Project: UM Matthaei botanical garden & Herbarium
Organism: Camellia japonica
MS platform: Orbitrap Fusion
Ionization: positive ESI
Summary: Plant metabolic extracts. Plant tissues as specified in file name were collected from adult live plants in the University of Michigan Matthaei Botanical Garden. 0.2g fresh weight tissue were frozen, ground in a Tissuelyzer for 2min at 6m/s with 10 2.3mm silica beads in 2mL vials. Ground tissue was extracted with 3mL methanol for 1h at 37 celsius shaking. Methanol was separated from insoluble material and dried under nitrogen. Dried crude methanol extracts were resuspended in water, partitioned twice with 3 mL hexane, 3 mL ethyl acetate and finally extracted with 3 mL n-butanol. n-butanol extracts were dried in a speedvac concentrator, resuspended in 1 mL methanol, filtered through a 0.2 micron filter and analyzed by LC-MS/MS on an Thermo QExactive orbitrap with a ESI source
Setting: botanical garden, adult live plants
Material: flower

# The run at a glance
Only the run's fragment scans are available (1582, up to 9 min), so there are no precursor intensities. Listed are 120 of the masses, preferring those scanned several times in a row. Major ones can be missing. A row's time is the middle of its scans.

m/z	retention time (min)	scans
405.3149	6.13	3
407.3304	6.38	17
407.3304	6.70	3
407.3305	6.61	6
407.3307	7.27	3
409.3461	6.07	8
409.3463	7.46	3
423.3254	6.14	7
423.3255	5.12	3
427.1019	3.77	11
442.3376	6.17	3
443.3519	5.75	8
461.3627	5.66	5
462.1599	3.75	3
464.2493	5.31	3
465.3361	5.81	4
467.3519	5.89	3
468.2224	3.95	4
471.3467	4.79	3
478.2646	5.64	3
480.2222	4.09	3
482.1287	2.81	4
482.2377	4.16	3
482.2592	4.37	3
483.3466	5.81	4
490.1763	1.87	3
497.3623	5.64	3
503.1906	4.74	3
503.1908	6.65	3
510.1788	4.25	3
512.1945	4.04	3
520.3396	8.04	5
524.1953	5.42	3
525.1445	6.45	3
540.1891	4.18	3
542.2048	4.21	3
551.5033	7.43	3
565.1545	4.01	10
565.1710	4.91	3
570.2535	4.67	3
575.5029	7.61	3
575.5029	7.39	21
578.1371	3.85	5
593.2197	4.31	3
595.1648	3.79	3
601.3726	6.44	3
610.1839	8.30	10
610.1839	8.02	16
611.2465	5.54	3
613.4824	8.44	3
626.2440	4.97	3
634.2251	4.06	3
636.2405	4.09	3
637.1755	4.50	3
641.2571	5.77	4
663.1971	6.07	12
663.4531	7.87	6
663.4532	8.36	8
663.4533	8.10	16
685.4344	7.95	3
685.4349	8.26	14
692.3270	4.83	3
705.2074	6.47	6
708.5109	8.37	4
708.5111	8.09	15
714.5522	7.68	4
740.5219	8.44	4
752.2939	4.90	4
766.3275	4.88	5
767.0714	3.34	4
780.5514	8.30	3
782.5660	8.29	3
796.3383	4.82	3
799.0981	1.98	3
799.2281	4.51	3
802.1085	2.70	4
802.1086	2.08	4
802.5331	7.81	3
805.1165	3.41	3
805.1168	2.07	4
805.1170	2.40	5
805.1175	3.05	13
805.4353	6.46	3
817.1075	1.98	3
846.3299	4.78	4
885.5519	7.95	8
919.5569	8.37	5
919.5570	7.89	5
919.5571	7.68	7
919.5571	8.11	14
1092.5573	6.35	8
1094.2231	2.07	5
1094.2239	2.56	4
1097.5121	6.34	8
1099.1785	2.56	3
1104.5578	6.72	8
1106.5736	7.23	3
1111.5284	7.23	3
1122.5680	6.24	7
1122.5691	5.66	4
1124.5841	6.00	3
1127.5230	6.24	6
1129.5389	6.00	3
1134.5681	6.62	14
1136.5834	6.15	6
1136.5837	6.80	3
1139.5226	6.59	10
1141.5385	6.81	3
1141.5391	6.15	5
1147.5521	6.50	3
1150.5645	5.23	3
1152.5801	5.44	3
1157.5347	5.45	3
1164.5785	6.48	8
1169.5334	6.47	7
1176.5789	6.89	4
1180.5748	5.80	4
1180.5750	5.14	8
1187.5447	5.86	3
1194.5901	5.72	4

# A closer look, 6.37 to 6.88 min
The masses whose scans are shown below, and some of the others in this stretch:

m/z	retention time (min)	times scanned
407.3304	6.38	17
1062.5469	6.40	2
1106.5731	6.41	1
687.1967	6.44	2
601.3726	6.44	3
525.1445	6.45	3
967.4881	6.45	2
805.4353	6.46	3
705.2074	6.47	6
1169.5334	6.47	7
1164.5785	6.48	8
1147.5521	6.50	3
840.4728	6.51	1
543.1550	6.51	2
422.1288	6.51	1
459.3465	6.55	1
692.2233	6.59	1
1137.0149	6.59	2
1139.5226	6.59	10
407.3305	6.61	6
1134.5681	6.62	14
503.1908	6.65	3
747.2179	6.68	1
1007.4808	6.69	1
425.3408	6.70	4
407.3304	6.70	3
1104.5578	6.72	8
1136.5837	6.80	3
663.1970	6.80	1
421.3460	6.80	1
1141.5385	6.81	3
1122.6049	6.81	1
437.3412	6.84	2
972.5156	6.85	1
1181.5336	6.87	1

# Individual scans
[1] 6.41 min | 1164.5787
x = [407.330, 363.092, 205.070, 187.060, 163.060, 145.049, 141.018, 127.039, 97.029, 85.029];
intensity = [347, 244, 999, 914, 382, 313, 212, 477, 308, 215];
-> [M+NH4]+ of C55H86O25; a weak lead is Camellioside B, CC(=O)OC1C(CO)OC(OC2C(OC3CCC4(C)C(CCC5(C)C4CC=C4C6CC(C)(C)CCC6(O)C(=O)CC45C)C3(C)C)OC(C(=O)O)C(O)C2OC2OC(CO)C(O)C(O)C2OC2OC(CO)C(O)C(O)C2O)C(O)C1O or something close to it. Confidence 0.53.
Structure candidates for C55H86O25 [M+NH4]+, most likely first:
  Camellioside B, CC(=O)OC1C(CO)OC(OC2C(OC3CCC4(C)C(CCC5(C)C4CC=C4C6CC(C)(C)CCC6(O)C(=O)CC45C)C3(C)C)OC(C(=O)O)C(O)C2OC2OC(CO)C(O)C(O)C2OC2OC(CO)C(O)C(O)C2O)C(O)C1O (15%)
  CC(=O)OCC1OC(OC2C(OC3CCC4(C)C(CCC5(C)C4CC=C4C6CC(C)(C)CCC6(O)C(=O)CC45C)C3(C)C)OC(C(=O)O)C(O)C2OC2OC(CO)C(O)C(O)C2OC2OC(CO)C(O)C(O)C2O)C(O)C(O)C1O (in silico) (5%)
  none of these (80%)
Peak formulas, by exact mass:
  85.029 C4H5O2+
  97.029 C5H5O2+
  127.039 C6H7O3+
  141.018 C6H5O4+
  145.049 C6H9O4+
  163.060 C6H11O5+
  187.060 C8H11O5+
  205.070 C8H13O6+
  363.092 C14H19O11+
  407.330 C29H43O+

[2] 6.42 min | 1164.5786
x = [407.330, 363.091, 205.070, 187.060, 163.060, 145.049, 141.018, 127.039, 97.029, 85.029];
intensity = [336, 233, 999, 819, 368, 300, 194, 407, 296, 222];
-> [M+NH4]+ of C55H86O25; a weak lead is Camellioside B, CC(=O)OC1C(CO)OC(OC2C(OC3CCC4(C)C(CCC5(C)C4CC=C4C6CC(C)(C)CCC6(O)C(=O)CC45C)C3(C)C)OC(C(=O)O)C(O)C2OC2OC(CO)C(O)C(O)C2OC2OC(CO)C(O)C(O)C2O)C(O)C1O or something close to it. Confidence 0.53.
Structure candidates for C55H86O25 [M+NH4]+, most likely first:
  Camellioside B, CC(=O)OC1C(CO)OC(OC2C(OC3CCC4(C)C(CCC5(C)C4CC=C4C6CC(C)(C)CCC6(O)C(=O)CC45C)C3(C)C)OC(C(=O)O)C(O)C2OC2OC(CO)C(O)C(O)C2OC2OC(CO)C(O)C(O)C2O)C(O)C1O (15%)
  CC(=O)OCC1OC(OC2C(OC3CCC4(C)C(CCC5(C)C4CC=C4C6CC(C)(C)CCC6(O)C(=O)CC45C)C3(C)C)OC(C(=O)O)C(O)C2OC2OC(CO)C(O)C(O)C2OC2OC(CO)C(O)C(O)C2O)C(O)C(O)C1O (in silico) (5%)
  none of these (80%)
Peak formulas, by exact mass:
  85.029 C4H5O2+
  97.029 C5H5O2+
  127.039 C6H7O3+
  141.018 C6H5O4+
  145.049 C6H9O4+
  163.060 C6H11O5+
  187.060 C8H11O5+
  205.070 C8H13O6+
  363.091 C14H19O11+
  407.330 C29H43O+

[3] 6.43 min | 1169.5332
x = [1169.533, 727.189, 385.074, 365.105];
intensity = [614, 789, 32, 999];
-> Elutes with scan 1, and together they fit one molecule, C55H86O25, as [M+NH4]+ there and [M+Na]+ here. That would make the ion C55H86NaO25+.
Structure candidates for C55H86O25 [M+Na]+, most likely first:
  Camellioside B, CC(=O)OC1C(CO)OC(OC2C(OC3CCC4(C)C(CCC5(C)C4CC=C4C6CC(C)(C)CCC6(O)C(=O)CC45C)C3(C)C)OC(C(=O)O)C(O)C2OC2OC(CO)C(O)C(O)C2OC2OC(CO)C(O)C(O)C2O)C(O)C1O (45%)
  Camellidin I, CC(=O)OC12CC(C)(C)CCC1C(=O)CC1(C)C2=CCC2C3(C)CCC(OC4OC(C(=O)O)C(OC5OC(CO)C(O)C(O)C5OC5OC(CO)C(O)C(O)C5O)C(O)C4OC4OC(CO)C(O)C(O)C4O)C(C)(C)C3CCC21C (9%)
  CC(=O)OC12CC(C)(C)CCC1C(=O)CC1(C)C2=CCC2C3(C)CCC(OC4OC(C(=O)O)C(O)C(OC5OC(CO)C(O)C(O)C5OC5OC(CO)C(O)C(O)C5O)C4OC4OC(CO)C(O)C(O)C4O)C(C)(C)C3CCC21C (5%)
  CC(=O)OC12CC(C)(C)CCC1C(=O)CC1(C)C2=CCC2C3(C)CCC(OC4OC(C(=O)O)C(OC5OC(CO)C(OC6OC(CO)C(O)C(O)C6O)C(O)C5O)C(O)C4OC4OC(CO)C(O)C(O)C4O)C(C)(C)C3CCC21C (3%)
  none of these (38%)
Peak formulas, by exact mass:
  365.105 C12H22NaO11+
  727.189 C26H40NaO22+
  1169.533 precursor

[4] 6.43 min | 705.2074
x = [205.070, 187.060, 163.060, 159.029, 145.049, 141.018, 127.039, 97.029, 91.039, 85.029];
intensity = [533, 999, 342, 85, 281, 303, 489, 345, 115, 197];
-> Ion formula C26H41O22+; adduct and structure open. Confidence 0.96. Likely class: Organooxygen compounds.
Peak formulas, by exact mass:
  85.029 C4H5O2+
  91.039 C3H7O3+
  97.029 C5H5O2+
  127.039 C6H7O3+
  141.018 C6H5O4+
  145.049 C6H9O4+
  159.029 C6H7O5+
  163.060 C6H11O5+
  187.060 C8H11O5+
  205.070 C8H13O6+

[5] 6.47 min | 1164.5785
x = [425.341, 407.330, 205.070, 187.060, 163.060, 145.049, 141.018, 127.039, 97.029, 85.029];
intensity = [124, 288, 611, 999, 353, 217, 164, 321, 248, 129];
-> [M+NH4]+ of C55H86O25; a weak lead is Camellioside B, CC(=O)OC1C(CO)OC(OC2C(OC3CCC4(C)C(CCC5(C)C4CC=C4C6CC(C)(C)CCC6(O)C(=O)CC45C)C3(C)C)OC(C(=O)O)C(O)C2OC2OC(CO)C(O)C(O)C2OC2OC(CO)C(O)C(O)C2O)C(O)C1O or something close to it. Confidence 0.53.
Structure candidates for C55H86O25 [M+NH4]+, most likely first:
  Camellioside B, CC(=O)OC1C(CO)OC(OC2C(OC3CCC4(C)C(CCC5(C)C4CC=C4C6CC(C)(C)CCC6(O)C(=O)CC45C)C3(C)C)OC(C(=O)O)C(O)C2OC2OC(CO)C(O)C(O)C2OC2OC(CO)C(O)C(O)C2O)C(O)C1O (15%)
  CC(=O)OCC1OC(OC2C(OC3CCC4(C)C(CCC5(C)C4CC=C4C6CC(C)(C)CCC6(O)C(=O)CC45C)C3(C)C)OC(C(=O)O)C(O)C2OC2OC(CO)C(O)C(O)C2OC2OC(CO)C(O)C(O)C2O)C(O)C(O)C1O (in silico) (5%)
  none of these (80%)
Peak formulas, by exact mass:
  85.029 C4H5O2+
  97.029 C5H5O2+
  127.039 C6H7O3+
  141.018 C6H5O4+
  145.049 C6H9O4+
  163.060 C6H11O5+
  187.060 C8H11O5+
  205.070 C8H13O6+
  407.330 C29H43O+
  425.341 C29H45O2+

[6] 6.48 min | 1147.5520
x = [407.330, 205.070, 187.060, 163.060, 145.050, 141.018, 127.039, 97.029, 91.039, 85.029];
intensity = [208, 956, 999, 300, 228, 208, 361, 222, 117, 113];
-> Elutes with scan 1, and together they fit one molecule, C55H86O25, as [M+NH4]+ there and [M+H]+ here. [M+H]+ of C55H86O25; a weak lead is Camellioside B, CC(=O)OC1C(CO)OC(OC2C(OC3CCC4(C)C(CCC5(C)C4CC=C4C6CC(C)(C)CCC6(O)C(=O)CC45C)C3(C)C)OC(C(=O)O)C(O)C2OC2OC(CO)C(O)C(O)C2OC2OC(CO)C(O)C(O)C2O)C(O)C1O or something close to it. Confidence 0.52. Likely class: Prenol lipids.
Structure candidates for C55H86O25 [M+H]+, most likely first:
  Camellioside B, CC(=O)OC1C(CO)OC(OC2C(OC3CCC4(C)C(CCC5(C)C4CC=C4C6CC(C)(C)CCC6(O)C(=O)CC45C)C3(C)C)OC(C(=O)O)C(O)C2OC2OC(CO)C(O)C(O)C2OC2OC(CO)C(O)C(O)C2O)C(O)C1O (10%)
  none of these (90%)
Peak formulas, by exact mass:
  85.029 C4H5O2+
  91.039 C3H7O3+
  97.029 C5H5O2+
  127.039 C6H7O3+
  141.018 C6H5O4+
  145.050 C6H9O4+
  163.060 C6H11O5+
  187.060 C8H11O5+
  205.070 C8H13O6+
  407.330 C29H43O+

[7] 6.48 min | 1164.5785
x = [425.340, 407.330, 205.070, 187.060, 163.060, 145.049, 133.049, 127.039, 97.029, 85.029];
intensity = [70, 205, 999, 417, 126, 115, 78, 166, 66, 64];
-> [M+NH4]+ of C55H86O25; a weak lead is Camellioside B, CC(=O)OC1C(CO)OC(OC2C(OC3CCC4(C)C(CCC5(C)C4CC=C4C6CC(C)(C)CCC6(O)C(=O)CC45C)C3(C)C)OC(C(=O)O)C(O)C2OC2OC(CO)C(O)C(O)C2OC2OC(CO)C(O)C(O)C2O)C(O)C1O or something close to it. Confidence 0.53.
Structure candidates for C55H86O25 [M+NH4]+, most likely first:
  Camellioside B, CC(=O)OC1C(CO)OC(OC2C(OC3CCC4(C)C(CCC5(C)C4CC=C4C6CC(C)(C)CCC6(O)C(=O)CC45C)C3(C)C)OC(C(=O)O)C(O)C2OC2OC(CO)C(O)C(O)C2OC2OC(CO)C(O)C(O)C2O)C(O)C1O (15%)
  CC(=O)OCC1OC(OC2C(OC3CCC4(C)C(CCC5(C)C4CC=C4C6CC(C)(C)CCC6(O)C(=O)CC45C)C3(C)C)OC(C(=O)O)C(O)C2OC2OC(CO)C(O)C(O)C2OC2OC(CO)C(O)C(O)C2O)C(O)C(O)C1O (in silico) (5%)
  none of these (80%)
Peak formulas, by exact mass:
  85.029 C4H5O2+
  97.029 C5H5O2+
  127.039 C6H7O3+
  133.049 C5H9O4+
  145.049 C6H9O4+
  163.060 C6H11O5+
  187.060 C8H11O5+
  205.070 C8H13O6+
  407.330 C29H43O+

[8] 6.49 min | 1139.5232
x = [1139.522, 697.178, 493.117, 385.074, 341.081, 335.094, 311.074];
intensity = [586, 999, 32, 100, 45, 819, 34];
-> [M+Na]+ of C54H84O24; a weak lead is CC(=O)OC1C(CO)OC(OC2C(OC3CCC4(C)C(CCC5(C)C4CC=C4C6CC(C)(C)CCC6(O)C(=O)CC45C)C3(C)C)OC(C(=O)O)C(O)C2OC2OC(CO)C(O)C(O)C2OC2OCC(O)C(O)C2O)C(O)C1O or something close to it. Confidence 0.50.
Structure candidates for C54H84O24 [M+Na]+, most likely first:
  CC(=O)OC1C(CO)OC(OC2C(OC3CCC4(C)C(CCC5(C)C4CC=C4C6CC(C)(C)CCC6(O)C(=O)CC45C)C3(C)C)OC(C(=O)O)C(O)C2OC2OC(CO)C(O)C(O)C2OC2OCC(O)C(O)C2O)C(O)C1O (10%)
  none of these (90%)
Peak formulas, by exact mass:
  335.094 C11H20NaO10+
  341.081 C22H13O4+
  385.074 C14H18NaO11+
  697.178 C25H38NaO21+
  1139.522 precursor

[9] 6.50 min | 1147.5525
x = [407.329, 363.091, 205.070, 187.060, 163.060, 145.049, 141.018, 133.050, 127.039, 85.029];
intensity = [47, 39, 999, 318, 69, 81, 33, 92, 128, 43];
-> Comes out with scan 1, and the two masses fit one molecule, C55H86O25, as [M+NH4]+ there and [M+H]+ here. [M+H]+ of C55H86O25; a weak lead is Camellioside B, CC(=O)OC1C(CO)OC(OC2C(OC3CCC4(C)C(CCC5(C)C4CC=C4C6CC(C)(C)CCC6(O)C(=O)CC45C)C3(C)C)OC(C(=O)O)C(O)C2OC2OC(CO)C(O)C(O)C2OC2OC(CO)C(O)C(O)C2O)C(O)C1O or something close to it. Confidence 0.52.
Structure candidates for C55H86O25 [M+H]+, most likely first:
  Camellioside B, CC(=O)OC1C(CO)OC(OC2C(OC3CCC4(C)C(CCC5(C)C4CC=C4C6CC(C)(C)CCC6(O)C(=O)CC45C)C3(C)C)OC(C(=O)O)C(O)C2OC2OC(CO)C(O)C(O)C2OC2OC(CO)C(O)C(O)C2O)C(O)C1O (10%)
  none of these (90%)
Peak formulas, by exact mass:
  85.029 C4H5O2+
  127.039 C6H7O3+
  133.050 C5H9O4+
  145.049 C6H9O4+
  163.060 C6H11O5+
  187.060 C8H11O5+
  205.070 C8H13O6+

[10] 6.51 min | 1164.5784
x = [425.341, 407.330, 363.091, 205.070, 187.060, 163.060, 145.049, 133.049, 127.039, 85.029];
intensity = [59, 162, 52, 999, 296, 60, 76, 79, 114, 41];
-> [M+NH4]+ of C55H86O25; a weak lead is Camellioside B, CC(=O)OC1C(CO)OC(OC2C(OC3CCC4(C)C(CCC5(C)C4CC=C4C6CC(C)(C)CCC6(O)C(=O)CC45C)C3(C)C)OC(C(=O)O)C(O)C2OC2OC(CO)C(O)C(O)C2OC2OC(CO)C(O)C(O)C2O)C(O)C1O or something close to it. Confidence 0.53.
Structure candidates for C55H86O25 [M+NH4]+, most likely first:
  Camellioside B, CC(=O)OC1C(CO)OC(OC2C(OC3CCC4(C)C(CCC5(C)C4CC=C4C6CC(C)(C)CCC6(O)C(=O)CC45C)C3(C)C)OC(C(=O)O)C(O)C2OC2OC(CO)C(O)C(O)C2OC2OC(CO)C(O)C(O)C2O)C(O)C1O (15%)
  CC(=O)OCC1OC(OC2C(OC3CCC4(C)C(CCC5(C)C4CC=C4C6CC(C)(C)CCC6(O)C(=O)CC45C)C3(C)C)OC(C(=O)O)C(O)C2OC2OC(CO)C(O)C(O)C2OC2OC(CO)C(O)C(O)C2O)C(O)C(O)C1O (in silico) (5%)
  none of these (80%)
Peak formulas, by exact mass:
  85.029 C4H5O2+
  127.039 C6H7O3+
  133.049 C5H9O4+
  145.049 C6H9O4+
  163.060 C6H11O5+
  187.060 C8H11O5+
  205.070 C8H13O6+
  363.091 C14H19O11+
  407.330 C29H43O+
  425.341 C29H45O2+

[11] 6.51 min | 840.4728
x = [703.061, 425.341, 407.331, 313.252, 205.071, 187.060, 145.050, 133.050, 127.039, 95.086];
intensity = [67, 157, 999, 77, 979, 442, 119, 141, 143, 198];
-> C43H70NO15+; most likely C43H66O15 as [M+NH4]+. No structure assigned. Confidence 0.98.
Peak formulas, by exact mass:
  95.086 C7H11+
  127.039 C6H7O3+
  133.050 C5H9O4+
  145.050 C6H9O4+
  187.060 C8H11O5+
  205.071 C8H13O6+
  313.252 C22H33O+
  407.331 C29H43O+
  425.341 C29H45O2+

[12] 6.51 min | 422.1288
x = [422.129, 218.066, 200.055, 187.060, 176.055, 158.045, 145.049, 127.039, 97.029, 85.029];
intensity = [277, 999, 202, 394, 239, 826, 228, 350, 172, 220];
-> Ion formula probably C16H24NO12+. Confidence 0.64.
Peak formulas, by exact mass:
  85.029 C4H5O2+
  97.029 C5H5O2+
  127.039 C6H7O3+
  145.049 C6H9O4+
  158.045 C6H8NO4+
  176.055 C6H10NO5+
  187.060 C8H11O5+
  200.055 C8H10NO5+
  218.066 C8H12NO6+
  422.129 precursor

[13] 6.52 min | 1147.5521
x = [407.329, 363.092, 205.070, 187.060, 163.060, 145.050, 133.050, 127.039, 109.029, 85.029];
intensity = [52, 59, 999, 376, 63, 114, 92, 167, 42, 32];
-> Comes out with scan 1, and together they fit one molecule, C55H86O25, as [M+NH4]+ there and [M+H]+ here. [M+H]+ of C55H86O25; a weak lead is Camellioside B, CC(=O)OC1C(CO)OC(OC2C(OC3CCC4(C)C(CCC5(C)C4CC=C4C6CC(C)(C)CCC6(O)C(=O)CC45C)C3(C)C)OC(C(=O)O)C(O)C2OC2OC(CO)C(O)C(O)C2OC2OC(CO)C(O)C(O)C2O)C(O)C1O or something close to it. Confidence 0.52. Likely class: Prenol lipids.
Structure candidates for C55H86O25 [M+H]+, most likely first:
  Camellioside B, CC(=O)OC1C(CO)OC(OC2C(OC3CCC4(C)C(CCC5(C)C4CC=C4C6CC(C)(C)CCC6(O)C(=O)CC45C)C3(C)C)OC(C(=O)O)C(O)C2OC2OC(CO)C(O)C(O)C2OC2OC(CO)C(O)C(O)C2O)C(O)C1O (10%)
  none of these (90%)
Peak formulas, by exact mass:
  109.029 C6H5O2+
  127.039 C6H7O3+
  133.050 C5H9O4+
  145.050 C6H9O4+
  163.060 C6H11O5+
  187.060 C8H11O5+
  205.070 C8H13O6+
  363.092 C14H19O11+

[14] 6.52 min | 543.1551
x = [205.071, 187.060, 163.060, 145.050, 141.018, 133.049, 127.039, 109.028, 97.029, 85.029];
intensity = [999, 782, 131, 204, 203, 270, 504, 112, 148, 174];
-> Ion formula C20H31O17+; adduct and structure open. Confidence 0.98. Likely class: Organooxygen compounds.
Peak formulas, by exact mass:
  85.029 C4H5O2+
  97.029 C5H5O2+
  109.028 C6H5O2+
  127.039 C6H7O3+
  133.049 C5H9O4+
  141.018 C6H5O4+
  145.050 C6H9O4+
  163.060 C6H11O5+
  187.060 C8H11O5+
  205.071 C8H13O6+

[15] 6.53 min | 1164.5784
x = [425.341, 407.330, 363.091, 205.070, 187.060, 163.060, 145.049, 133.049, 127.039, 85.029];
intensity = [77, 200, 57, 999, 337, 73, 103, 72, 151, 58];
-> [M+NH4]+ of C55H86O25; a weak lead is Camellioside B, CC(=O)OC1C(CO)OC(OC2C(OC3CCC4(C)C(CCC5(C)C4CC=C4C6CC(C)(C)CCC6(O)C(=O)CC45C)C3(C)C)OC(C(=O)O)C(O)C2OC2OC(CO)C(O)C(O)C2OC2OC(CO)C(O)C(O)C2O)C(O)C1O or something close to it. Confidence 0.53.
Structure candidates for C55H86O25 [M+NH4]+, most likely first:
  Camellioside B, CC(=O)OC1C(CO)OC(OC2C(OC3CCC4(C)C(CCC5(C)C4CC=C4C6CC(C)(C)CCC6(O)C(=O)CC45C)C3(C)C)OC(C(=O)O)C(O)C2OC2OC(CO)C(O)C(O)C2OC2OC(CO)C(O)C(O)C2O)C(O)C1O (15%)
  CC(=O)OCC1OC(OC2C(OC3CCC4(C)C(CCC5(C)C4CC=C4C6CC(C)(C)CCC6(O)C(=O)CC45C)C3(C)C)OC(C(=O)O)C(O)C2OC2OC(CO)C(O)C(O)C2OC2OC(CO)C(O)C(O)C2O)C(O)C(O)C1O (in silico) (5%)
  none of these (80%)
Peak formulas, by exact mass:
  85.029 C4H5O2+
  127.039 C6H7O3+
  133.049 C5H9O4+
  145.049 C6H9O4+
  163.060 C6H11O5+
  187.060 C8H11O5+
  205.070 C8H13O6+
  363.091 C14H19O11+
  407.330 C29H43O+
  425.341 C29H45O2+

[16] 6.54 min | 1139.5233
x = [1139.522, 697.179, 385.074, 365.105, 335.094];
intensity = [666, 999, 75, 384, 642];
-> C54H84NaO24+; most likely C54H84O24 as [M+Na]+. No structure assigned. Confidence 0.90.
Structure candidates for C54H84O24 [M+Na]+, most likely first:
  CC(=O)OC1C(CO)OC(OC2C(OC3CCC4(C)C(CCC5(C)C4CC=C4C6CC(C)(C)CCC6(O)C(=O)CC45C)C3(C)C)OC(C(=O)O)C(O)C2OC2OC(CO)C(O)C(O)C2OC2OCC(O)C(O)C2O)C(O)C1O (10%)
  none of these (90%)
Peak formulas, by exact mass:
  335.094 C11H20NaO10+
  365.105 C12H22NaO11+
  385.074 C14H18NaO11+
  697.179 C25H38NaO21+
  1139.522 precursor

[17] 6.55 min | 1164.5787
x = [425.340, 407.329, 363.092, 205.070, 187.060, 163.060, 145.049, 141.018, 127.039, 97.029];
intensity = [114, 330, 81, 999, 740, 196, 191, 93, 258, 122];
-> [M+NH4]+ of C55H86O25; a weak lead is Camellioside B, CC(=O)OC1C(CO)OC(OC2C(OC3CCC4(C)C(CCC5(C)C4CC=C4C6CC(C)(C)CCC6(O)C(=O)CC45C)C3(C)C)OC(C(=O)O)C(O)C2OC2OC(CO)C(O)C(O)C2OC2OC(CO)C(O)C(O)C2O)C(O)C1O or something close to it. Confidence 0.53.
Structure candidates for C55H86O25 [M+NH4]+, most likely first:
  Camellioside B, CC(=O)OC1C(CO)OC(OC2C(OC3CCC4(C)C(CCC5(C)C4CC=C4C6CC(C)(C)CCC6(O)C(=O)CC45C)C3(C)C)OC(C(=O)O)C(O)C2OC2OC(CO)C(O)C(O)C2OC2OC(CO)C(O)C(O)C2O)C(O)C1O (15%)
  CC(=O)OCC1OC(OC2C(OC3CCC4(C)C(CCC5(C)C4CC=C4C6CC(C)(C)CCC6(O)C(=O)CC45C)C3(C)C)OC(C(=O)O)C(O)C2OC2OC(CO)C(O)C(O)C2OC2OC(CO)C(O)C(O)C2O)C(O)C(O)C1O (in silico) (5%)
  none of these (80%)
Peak formulas, by exact mass:
  97.029 C5H5O2+
  127.039 C6H7O3+
  141.018 C6H5O4+
  145.049 C6H9O4+
  163.060 C6H11O5+
  187.060 C8H11O5+
  205.070 C8H13O6+
  363.092 C14H19O11+

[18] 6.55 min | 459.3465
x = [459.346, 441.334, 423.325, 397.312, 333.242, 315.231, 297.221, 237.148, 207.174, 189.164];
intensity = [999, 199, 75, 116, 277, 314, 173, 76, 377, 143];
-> Ion formula C29H47O4+; adduct and structure open. Confidence 0.98.
Peak formulas, by exact mass:
  189.164 C14H21+
  207.174 C14H23O+
  237.148 C14H21O3+
  297.221 C21H29O+
  315.231 C21H31O2+
  333.242 C21H33O3+
  423.325 C29H43O2+
  459.346 precursor

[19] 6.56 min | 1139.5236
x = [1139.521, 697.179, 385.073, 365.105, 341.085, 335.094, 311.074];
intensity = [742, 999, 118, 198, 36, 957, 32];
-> [M+Na]+ of C54H84O24; a weak lead is CC(=O)OC1C(CO)OC(OC2C(OC3CCC4(C)C(CCC5(C)C4CC=C4C6CC(C)(C)CCC6(O)C(=O)CC45C)C3(C)C)OC(C(=O)O)C(O)C2OC2OC(CO)C(O)C(O)C2OC2OCC(O)C(O)C2O)C(O)C1O or something close to it. Confidence 0.50.
Structure candidates for C54H84O24 [M+Na]+, most likely first:
  CC(=O)OC1C(CO)OC(OC2C(OC3CCC4(C)C(CCC5(C)C4CC=C4C6CC(C)(C)CCC6(O)C(=O)CC45C)C3(C)C)OC(C(=O)O)C(O)C2OC2OC(CO)C(O)C(O)C2OC2OCC(O)C(O)C2O)C(O)C1O (10%)
  none of these (90%)
Peak formulas, by exact mass:
  335.094 C11H20NaO10+
  365.105 C12H22NaO11+
  697.179 C25H38NaO21+
  1139.521 precursor

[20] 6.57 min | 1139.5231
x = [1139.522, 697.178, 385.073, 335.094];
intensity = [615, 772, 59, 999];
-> [M+Na]+ of C54H84O24; a weak lead is CC(=O)OC1C(CO)OC(OC2C(OC3CCC4(C)C(CCC5(C)C4CC=C4C6CC(C)(C)CCC6(O)C(=O)CC45C)C3(C)C)OC(C(=O)O)C(O)C2OC2OC(CO)C(O)C(O)C2OC2OCC(O)C(O)C2O)C(O)C1O or something close to it. Confidence 0.50.
Structure candidates for C54H84O24 [M+Na]+, most likely first:
  CC(=O)OC1C(CO)OC(OC2C(OC3CCC4(C)C(CCC5(C)C4CC=C4C6CC(C)(C)CCC6(O)C(=O)CC45C)C3(C)C)OC(C(=O)O)C(O)C2OC2OC(CO)C(O)C(O)C2OC2OCC(O)C(O)C2O)C(O)C1O (10%)
  none of these (90%)
Peak formulas, by exact mass:
  335.094 C11H20NaO10+
  697.178 C25H38NaO21+
  1139.522 precursor

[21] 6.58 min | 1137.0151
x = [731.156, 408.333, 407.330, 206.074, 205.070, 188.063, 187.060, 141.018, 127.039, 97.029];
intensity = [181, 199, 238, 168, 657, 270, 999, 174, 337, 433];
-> Small ions: 127.039 C6H7O3+, 97.029 C5H5O2+.

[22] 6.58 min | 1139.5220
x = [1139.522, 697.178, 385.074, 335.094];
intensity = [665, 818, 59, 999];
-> [M+Na]+ of C54H84O24; a weak lead is CC(=O)OC1C(CO)OC(OC2C(OC3CCC4(C)C(CCC5(C)C4CC=C4C6CC(C)(C)CCC6(O)C(=O)CC45C)C3(C)C)OC(C(=O)O)C(O)C2OC2OC(CO)C(O)C(O)C2OC2OCC(O)C(O)C2O)C(O)C1O or something close to it. Confidence 0.50.
Structure candidates for C54H84O24 [M+Na]+, most likely first:
  CC(=O)OC1C(CO)OC(OC2C(OC3CCC4(C)C(CCC5(C)C4CC=C4C6CC(C)(C)CCC6(O)C(=O)CC45C)C3(C)C)OC(C(=O)O)C(O)C2OC2OC(CO)C(O)C(O)C2OC2OCC(O)C(O)C2O)C(O)C1O (10%)
  none of these (90%)
Peak formulas, by exact mass:
  335.094 C11H20NaO10+
  385.074 C14H18NaO11+
  697.178 C25H38NaO21+
  1139.522 precursor

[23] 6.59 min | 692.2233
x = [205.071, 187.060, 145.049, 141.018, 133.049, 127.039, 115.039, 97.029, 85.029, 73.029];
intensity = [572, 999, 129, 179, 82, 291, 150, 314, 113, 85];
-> Ion formula probably C25H42NO21+. Confidence 0.80.
Peak formulas, by exact mass:
  73.029 C3H5O2+
  85.029 C4H5O2+
  97.029 C5H5O2+
  115.039 C5H7O3+
  127.039 C6H7O3+
  133.049 C5H9O4+
  141.018 C6H5O4+
  145.049 C6H9O4+
  187.060 C8H11O5+
  205.071 C8H13O6+

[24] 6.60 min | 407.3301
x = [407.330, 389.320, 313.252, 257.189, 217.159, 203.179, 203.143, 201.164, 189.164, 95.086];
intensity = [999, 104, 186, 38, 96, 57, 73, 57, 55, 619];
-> Ion formula C29H43O+; adduct and structure open. Confidence 0.99.
Peak formulas, by exact mass:
  95.086 C7H11+
  189.164 C14H21+
  201.164 C15H21+
  203.143 C14H19O+
  203.179 C15H23+
  217.159 C15H21O+
  313.252 C22H33O+
  389.320 C29H41+
  407.330 precursor

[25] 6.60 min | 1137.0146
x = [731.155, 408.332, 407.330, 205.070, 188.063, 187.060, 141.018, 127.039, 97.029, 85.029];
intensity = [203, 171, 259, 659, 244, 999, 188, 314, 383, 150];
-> Small ions: 127.039 C6H7O3+, 97.029 C5H5O2+, 85.029 C4H5O2+.

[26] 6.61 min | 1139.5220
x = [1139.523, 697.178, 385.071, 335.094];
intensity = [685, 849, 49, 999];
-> [M+Na]+ of C54H84O24; a weak lead is CC(=O)OC1C(CO)OC(OC2C(OC3CCC4(C)C(CCC5(C)C4CC=C4C6CC(C)(C)CCC6(O)C(=O)CC45C)C3(C)C)OC(C(=O)O)C(O)C2OC2OC(CO)C(O)C(O)C2OC2OCC(O)C(O)C2O)C(O)C1O or something close to it. Confidence 0.50.
Structure candidates for C54H84O24 [M+Na]+, most likely first:
  CC(=O)OC1C(CO)OC(OC2C(OC3CCC4(C)C(CCC5(C)C4CC=C4C6CC(C)(C)CCC6(O)C(=O)CC45C)C3(C)C)OC(C(=O)O)C(O)C2OC2OC(CO)C(O)C(O)C2OC2OCC(O)C(O)C2O)C(O)C1O (10%)
  none of these (90%)
Peak formulas, by exact mass:
  335.094 C11H20NaO10+
  385.071 C23H13O6+
  697.178 C25H38NaO21+
  1139.523 precursor

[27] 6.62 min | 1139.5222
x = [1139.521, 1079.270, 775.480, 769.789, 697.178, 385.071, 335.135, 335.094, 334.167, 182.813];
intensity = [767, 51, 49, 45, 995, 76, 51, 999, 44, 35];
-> [M+Na]+ of C54H84O24; a weak lead is CC(=O)OC1C(CO)OC(OC2C(OC3CCC4(C)C(CCC5(C)C4CC=C4C6CC(C)(C)CCC6(O)C(=O)CC45C)C3(C)C)OC(C(=O)O)C(O)C2OC2OC(CO)C(O)C(O)C2OC2OCC(O)C(O)C2O)C(O)C1O or something close to it. Confidence 0.50.
Structure candidates for C54H84O24 [M+Na]+, most likely first:
  CC(=O)OC1C(CO)OC(OC2C(OC3CCC4(C)C(CCC5(C)C4CC=C4C6CC(C)(C)CCC6(O)C(=O)CC45C)C3(C)C)OC(C(=O)O)C(O)C2OC2OC(CO)C(O)C(O)C2OC2OCC(O)C(O)C2O)C(O)C1O (10%)
  none of these (90%)
Peak formulas, by exact mass:
  335.094 C11H20NaO10+
  335.135 C14H23O9+
  385.071 C23H13O6+
  697.178 C25H38NaO21+
  1139.521 precursor

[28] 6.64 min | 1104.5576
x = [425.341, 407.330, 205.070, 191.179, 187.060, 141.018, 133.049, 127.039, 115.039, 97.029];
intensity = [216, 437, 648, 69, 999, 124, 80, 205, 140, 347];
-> C53H86NO23+; most likely C53H82O23 as [M+NH4]+. No structure assigned. Confidence 0.98.
Peak formulas, by exact mass:
  97.029 C5H5O2+
  115.039 C5H7O3+
  127.039 C6H7O3+
  133.049 C5H9O4+
  141.018 C6H5O4+
  187.060 C8H11O5+
  191.179 C14H23+
  205.070 C8H13O6+
  407.330 C29H43O+
  425.341 C29H45O2+

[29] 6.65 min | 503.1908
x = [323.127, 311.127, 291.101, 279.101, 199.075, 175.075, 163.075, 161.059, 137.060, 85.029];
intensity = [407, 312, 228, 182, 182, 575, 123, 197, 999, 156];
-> Ion formula C26H31O10+; adduct and structure open. Confidence 1.00.
Peak formulas, by exact mass:
  85.029 C4H5O2+
  137.060 C8H9O2+
  161.059 C10H9O2+
  163.075 C10H11O2+
  175.075 C11H11O2+
  199.075 C13H11O2+
  279.101 C18H15O3+
  291.101 C19H15O3+
  311.127 C19H19O4+
  323.127 C20H19O4+

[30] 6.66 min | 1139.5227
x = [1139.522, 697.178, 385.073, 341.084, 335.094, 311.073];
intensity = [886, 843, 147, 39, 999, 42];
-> [M+Na]+ of C54H84O24; a weak lead is CC(=O)OC1C(CO)OC(OC2C(OC3CCC4(C)C(CCC5(C)C4CC=C4C6CC(C)(C)CCC6(O)C(=O)CC45C)C3(C)C)OC(C(=O)O)C(O)C2OC2OC(CO)C(O)C(O)C2OC2OCC(O)C(O)C2O)C(O)C1O or something close to it. Confidence 0.50.
Structure candidates for C54H84O24 [M+Na]+, most likely first:
  CC(=O)OC1C(CO)OC(OC2C(OC3CCC4(C)C(CCC5(C)C4CC=C4C6CC(C)(C)CCC6(O)C(=O)CC45C)C3(C)C)OC(C(=O)O)C(O)C2OC2OC(CO)C(O)C(O)C2OC2OCC(O)C(O)C2O)C(O)C1O (10%)
  none of these (90%)
Peak formulas, by exact mass:
  311.073 C12H16NaO8+
  335.094 C11H20NaO10+
  697.178 C25H38NaO21+
  1139.522 precursor

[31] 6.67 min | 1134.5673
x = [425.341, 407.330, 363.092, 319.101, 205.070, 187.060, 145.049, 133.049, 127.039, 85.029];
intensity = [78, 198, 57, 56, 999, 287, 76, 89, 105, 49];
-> Elutes with scan 8, and together they fit one molecule, C54H84O24, as [M+Na]+ there and [M+NH4]+ here. The ion is then C54H88NO24+.
Peak formulas, by exact mass:
  85.029 C4H5O2+
  127.039 C6H7O3+
  133.049 C5H9O4+
  145.049 C6H9O4+
  187.060 C8H11O5+
  205.070 C8H13O6+
  319.101 C13H19O9+
  363.092 C14H19O11+
  407.330 C29H43O+
  425.341 C29H45O2+

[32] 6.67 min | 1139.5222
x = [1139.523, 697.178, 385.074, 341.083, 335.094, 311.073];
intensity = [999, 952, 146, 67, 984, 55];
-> [M+Na]+ of C54H84O24; a weak lead is CC(=O)OC1C(CO)OC(OC2C(OC3CCC4(C)C(CCC5(C)C4CC=C4C6CC(C)(C)CCC6(O)C(=O)CC45C)C3(C)C)OC(C(=O)O)C(O)C2OC2OC(CO)C(O)C(O)C2OC2OCC(O)C(O)C2O)C(O)C1O or something close to it. Confidence 0.50.
Structure candidates for C54H84O24 [M+Na]+, most likely first:
  CC(=O)OC1C(CO)OC(OC2C(OC3CCC4(C)C(CCC5(C)C4CC=C4C6CC(C)(C)CCC6(O)C(=O)CC45C)C3(C)C)OC(C(=O)O)C(O)C2OC2OC(CO)C(O)C(O)C2OC2OCC(O)C(O)C2O)C(O)C1O (10%)
  none of these (90%)
Peak formulas, by exact mass:
  311.073 C12H16NaO8+
  335.094 C11H20NaO10+
  385.074 C14H18NaO11+
  697.178 C25H38NaO21+
  1139.523 precursor

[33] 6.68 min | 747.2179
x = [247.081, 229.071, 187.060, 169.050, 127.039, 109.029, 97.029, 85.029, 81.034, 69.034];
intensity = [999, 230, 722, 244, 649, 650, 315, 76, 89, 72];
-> Small ions: 169.050 C8H9O4+, 127.039 C6H7O3+, 109.029 C6H5O2+, 97.029 C5H5O2+, 85.029 C4H5O2+, 81.034 C5H5O+, 69.034 C4H5O+.

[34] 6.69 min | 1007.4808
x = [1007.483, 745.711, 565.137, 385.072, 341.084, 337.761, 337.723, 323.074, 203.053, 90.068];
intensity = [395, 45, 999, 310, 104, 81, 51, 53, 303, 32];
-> Ion formula C49H76NaO20+; adduct and structure open. Confidence 0.93.
Peak formulas, by exact mass:
  203.053 C6H12NaO6+
  323.074 C13H16NaO8+
  341.084 C13H18NaO9+
  385.072 C23H13O6+
  565.137 C20H30NaO17+
  1007.483 precursor

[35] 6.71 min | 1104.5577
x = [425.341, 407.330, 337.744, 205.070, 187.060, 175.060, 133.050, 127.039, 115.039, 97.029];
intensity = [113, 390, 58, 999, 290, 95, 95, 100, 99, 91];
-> C53H86NO23+; most likely C53H82O23 as [M+NH4]+. No structure assigned. Confidence 0.99.
Peak formulas, by exact mass:
  97.029 C5H5O2+
  115.039 C5H7O3+
  127.039 C6H7O3+
  133.050 C5H9O4+
  175.060 C7H11O5+
  187.060 C8H11O5+
  205.070 C8H13O6+
  407.330 C29H43O+
  425.341 C29H45O2+

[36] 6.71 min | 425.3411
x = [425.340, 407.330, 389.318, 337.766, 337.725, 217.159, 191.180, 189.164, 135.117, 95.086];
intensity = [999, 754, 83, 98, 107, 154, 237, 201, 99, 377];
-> Ion formula C29H45O2+; adduct and structure open. Confidence 1.00.
Peak formulas, by exact mass:
  95.086 C7H11+
  135.117 C10H15+
  189.164 C14H21+
  191.180 C14H23+
  217.159 C15H21O+
  407.330 C29H43O+
  425.340 precursor

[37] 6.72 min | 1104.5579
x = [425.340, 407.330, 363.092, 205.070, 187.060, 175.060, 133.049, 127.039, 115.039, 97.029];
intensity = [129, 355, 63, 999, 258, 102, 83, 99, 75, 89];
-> C53H86NO23+; most likely C53H82O23 as [M+NH4]+. No structure assigned. Confidence 0.99.
Peak formulas, by exact mass:
  97.029 C5H5O2+
  115.039 C5H7O3+
  127.039 C6H7O3+
  133.049 C5H9O4+
  175.060 C7H11O5+
  187.060 C8H11O5+
  205.070 C8H13O6+
  363.092 C14H19O11+
  407.330 C29H43O+
  425.340 C29H45O2+

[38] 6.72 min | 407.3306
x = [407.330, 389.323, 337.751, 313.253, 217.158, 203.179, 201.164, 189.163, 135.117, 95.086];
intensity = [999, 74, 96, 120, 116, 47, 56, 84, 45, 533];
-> Ion formula probably C29H43O+. Possibly formed in the source. Confidence 0.87.
Peak formulas, by exact mass:
  95.086 C7H11+
  135.117 C10H15+
  189.163 C14H21+
  201.164 C15H21+
  203.179 C15H23+
  217.158 C15H21O+
  313.253 C22H33O+
  407.330 precursor

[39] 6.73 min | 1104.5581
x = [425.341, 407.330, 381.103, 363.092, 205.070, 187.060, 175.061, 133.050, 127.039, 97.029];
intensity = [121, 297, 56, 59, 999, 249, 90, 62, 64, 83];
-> C53H86NO23+; most likely C53H82O23 as [M+NH4]+. No structure assigned. Confidence 0.99.
Peak formulas, by exact mass:
  97.029 C5H5O2+
  127.039 C6H7O3+
  133.050 C5H9O4+
  175.061 C7H11O5+
  187.060 C8H11O5+
  205.070 C8H13O6+
  363.092 C14H19O11+
  381.103 C14H21O12+
  407.330 C29H43O+
  425.341 C29H45O2+

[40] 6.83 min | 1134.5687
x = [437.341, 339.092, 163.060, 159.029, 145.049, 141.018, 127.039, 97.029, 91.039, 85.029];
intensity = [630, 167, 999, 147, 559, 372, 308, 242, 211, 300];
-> This mass peaks at the same time as that of scan 8, and together they fit one molecule, C54H84O24, as [M+Na]+ there and [M+NH4]+ here. So this ion is probably C54H88NO24+.
Peak formulas, by exact mass:
  85.029 C4H5O2+
  91.039 C3H7O3+
  97.029 C5H5O2+
  127.039 C6H7O3+
  141.018 C6H5O4+
  145.049 C6H9O4+
  159.029 C6H7O5+
  163.060 C6H11O5+
  339.092 C12H19O11+
  437.341 C30H45O2+

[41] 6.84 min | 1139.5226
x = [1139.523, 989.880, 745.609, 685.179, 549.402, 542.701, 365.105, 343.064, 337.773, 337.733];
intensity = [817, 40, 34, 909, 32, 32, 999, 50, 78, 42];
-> Ion formula probably C54H84NaO24+. Confidence 0.90.
Peak formulas, by exact mass:
  343.064 C12H16NaO10+
  365.105 C12H22NaO11+
  685.179 C24H38NaO21+
  1139.523 precursor

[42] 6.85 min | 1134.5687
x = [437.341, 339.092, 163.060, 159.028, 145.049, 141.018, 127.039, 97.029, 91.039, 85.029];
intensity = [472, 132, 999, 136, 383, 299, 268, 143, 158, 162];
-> This mass peaks at the same time as that of scan 8, and the two masses fit one molecule, C54H84O24, as [M+Na]+ there and [M+NH4]+ here. The ion is then C54H88NO24+.
Peak formulas, by exact mass:
  85.029 C4H5O2+
  91.039 C3H7O3+
  97.029 C5H5O2+
  127.039 C6H7O3+
  141.018 C6H5O4+
  145.049 C6H9O4+
  159.028 C6H7O5+
  163.060 C6H11O5+
  339.092 C12H19O11+
  437.341 C30H45O2+

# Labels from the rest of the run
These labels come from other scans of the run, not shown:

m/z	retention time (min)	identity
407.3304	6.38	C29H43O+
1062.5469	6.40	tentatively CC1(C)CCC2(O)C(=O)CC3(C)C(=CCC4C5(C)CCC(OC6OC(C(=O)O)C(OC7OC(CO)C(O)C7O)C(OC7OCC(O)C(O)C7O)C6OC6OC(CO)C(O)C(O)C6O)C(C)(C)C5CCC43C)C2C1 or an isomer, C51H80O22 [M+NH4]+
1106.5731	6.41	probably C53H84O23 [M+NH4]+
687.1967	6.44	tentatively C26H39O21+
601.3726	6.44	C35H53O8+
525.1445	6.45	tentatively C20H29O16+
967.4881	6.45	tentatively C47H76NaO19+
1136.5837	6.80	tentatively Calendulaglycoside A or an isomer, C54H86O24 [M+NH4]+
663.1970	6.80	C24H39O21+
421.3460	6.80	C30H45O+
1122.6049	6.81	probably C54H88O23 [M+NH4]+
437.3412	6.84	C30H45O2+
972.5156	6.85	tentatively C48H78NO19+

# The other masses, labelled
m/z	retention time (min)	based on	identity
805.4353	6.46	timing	probably [M+H-H2O]+ of the molecule that gives 840.4728 (C43H66O15)
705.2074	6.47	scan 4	C26H41O22+
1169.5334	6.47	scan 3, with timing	probably [M+Na]+ of the molecule that gives 1147.5521 (tentatively Camellioside B or an isomer)
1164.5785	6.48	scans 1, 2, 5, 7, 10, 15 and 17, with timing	probably [M+NH4]+ of the molecule that gives 1147.5521 (tentatively Camellioside B or an isomer)
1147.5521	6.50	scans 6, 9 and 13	tentatively Camellioside B or an isomer, C55H86O25 [M+H]+
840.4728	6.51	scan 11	probably C43H66O15 [M+NH4]+
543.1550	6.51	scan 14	C20H31O17+
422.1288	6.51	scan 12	tentatively C16H24NO12+
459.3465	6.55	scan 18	C29H47O4+
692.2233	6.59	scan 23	tentatively C25H42NO21+
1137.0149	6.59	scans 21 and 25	unlabelled
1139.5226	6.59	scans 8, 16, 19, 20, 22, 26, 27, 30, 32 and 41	tentatively CC(=O)OC1C(CO)OC(OC2C(OC3CCC4(C)C(CCC5(C)C4CC=C4C6CC(C)(C)CCC6(O)C(=O)CC45C)C3(C)C)OC(C(=O)O)C(O)C2OC2OC(CO)C(O)C(O)C2OC2OCC(O)C(O)C2O)C(O)C1O or an isomer, C54H84O24 [M+Na]+
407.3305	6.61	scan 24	C29H43O+
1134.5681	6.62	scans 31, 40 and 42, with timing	probably [M+NH4]+ of the molecule that gives 1139.5226 (C54H84O24)
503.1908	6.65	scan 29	C26H31O10+
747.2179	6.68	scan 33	unlabelled
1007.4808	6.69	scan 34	C49H76NaO20+
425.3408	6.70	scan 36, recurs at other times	C29H45O2+ (perhaps background, or a peak's tail)
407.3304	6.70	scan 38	tentatively C29H43O+
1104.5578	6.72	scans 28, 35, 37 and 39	probably C53H82O23 [M+NH4]+
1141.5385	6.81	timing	probably [M+Na]+ of the molecule that gives 1136.5837 (tentatively Calendulaglycoside A or an isomer)
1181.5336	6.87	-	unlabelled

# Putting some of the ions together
- At 6.50 min, 3 masses probably come from one molecule, tentatively Camellioside B or an isomer (C55H86O25): 1147.5521 [M+H]+, 1169.5334 [M+Na]+ and 1164.5785 [M+NH4]+.
- At 6.51 min, 2 masses probably come from one molecule, C43H66O15: 840.4728 [M+NH4]+ and 805.4353 [M+H-H2O]+.
- At 6.59 min, 2 masses probably come from one molecule, tentatively CC(=O)OC1C(CO)OC(OC2C(OC3CCC4(C)C(CCC5(C)C4CC=C4C6CC(C)(C)CCC6(O)C(=O)CC45C)C3(C)C)OC(C(=O)O)C(O)C2OC2OC(CO)C(O)C(O)C2OC2OCC(O)C(O)C2O)C(O)C1O or an isomer (C54H84O24): 1139.5226 [M+Na]+ and 1134.5681 [M+NH4]+.
- At 6.80 min, 2 masses probably come from one molecule, tentatively Calendulaglycoside A or an isomer (C54H86O24): 1136.5837 [M+NH4]+ and 1141.5385 [M+Na]+.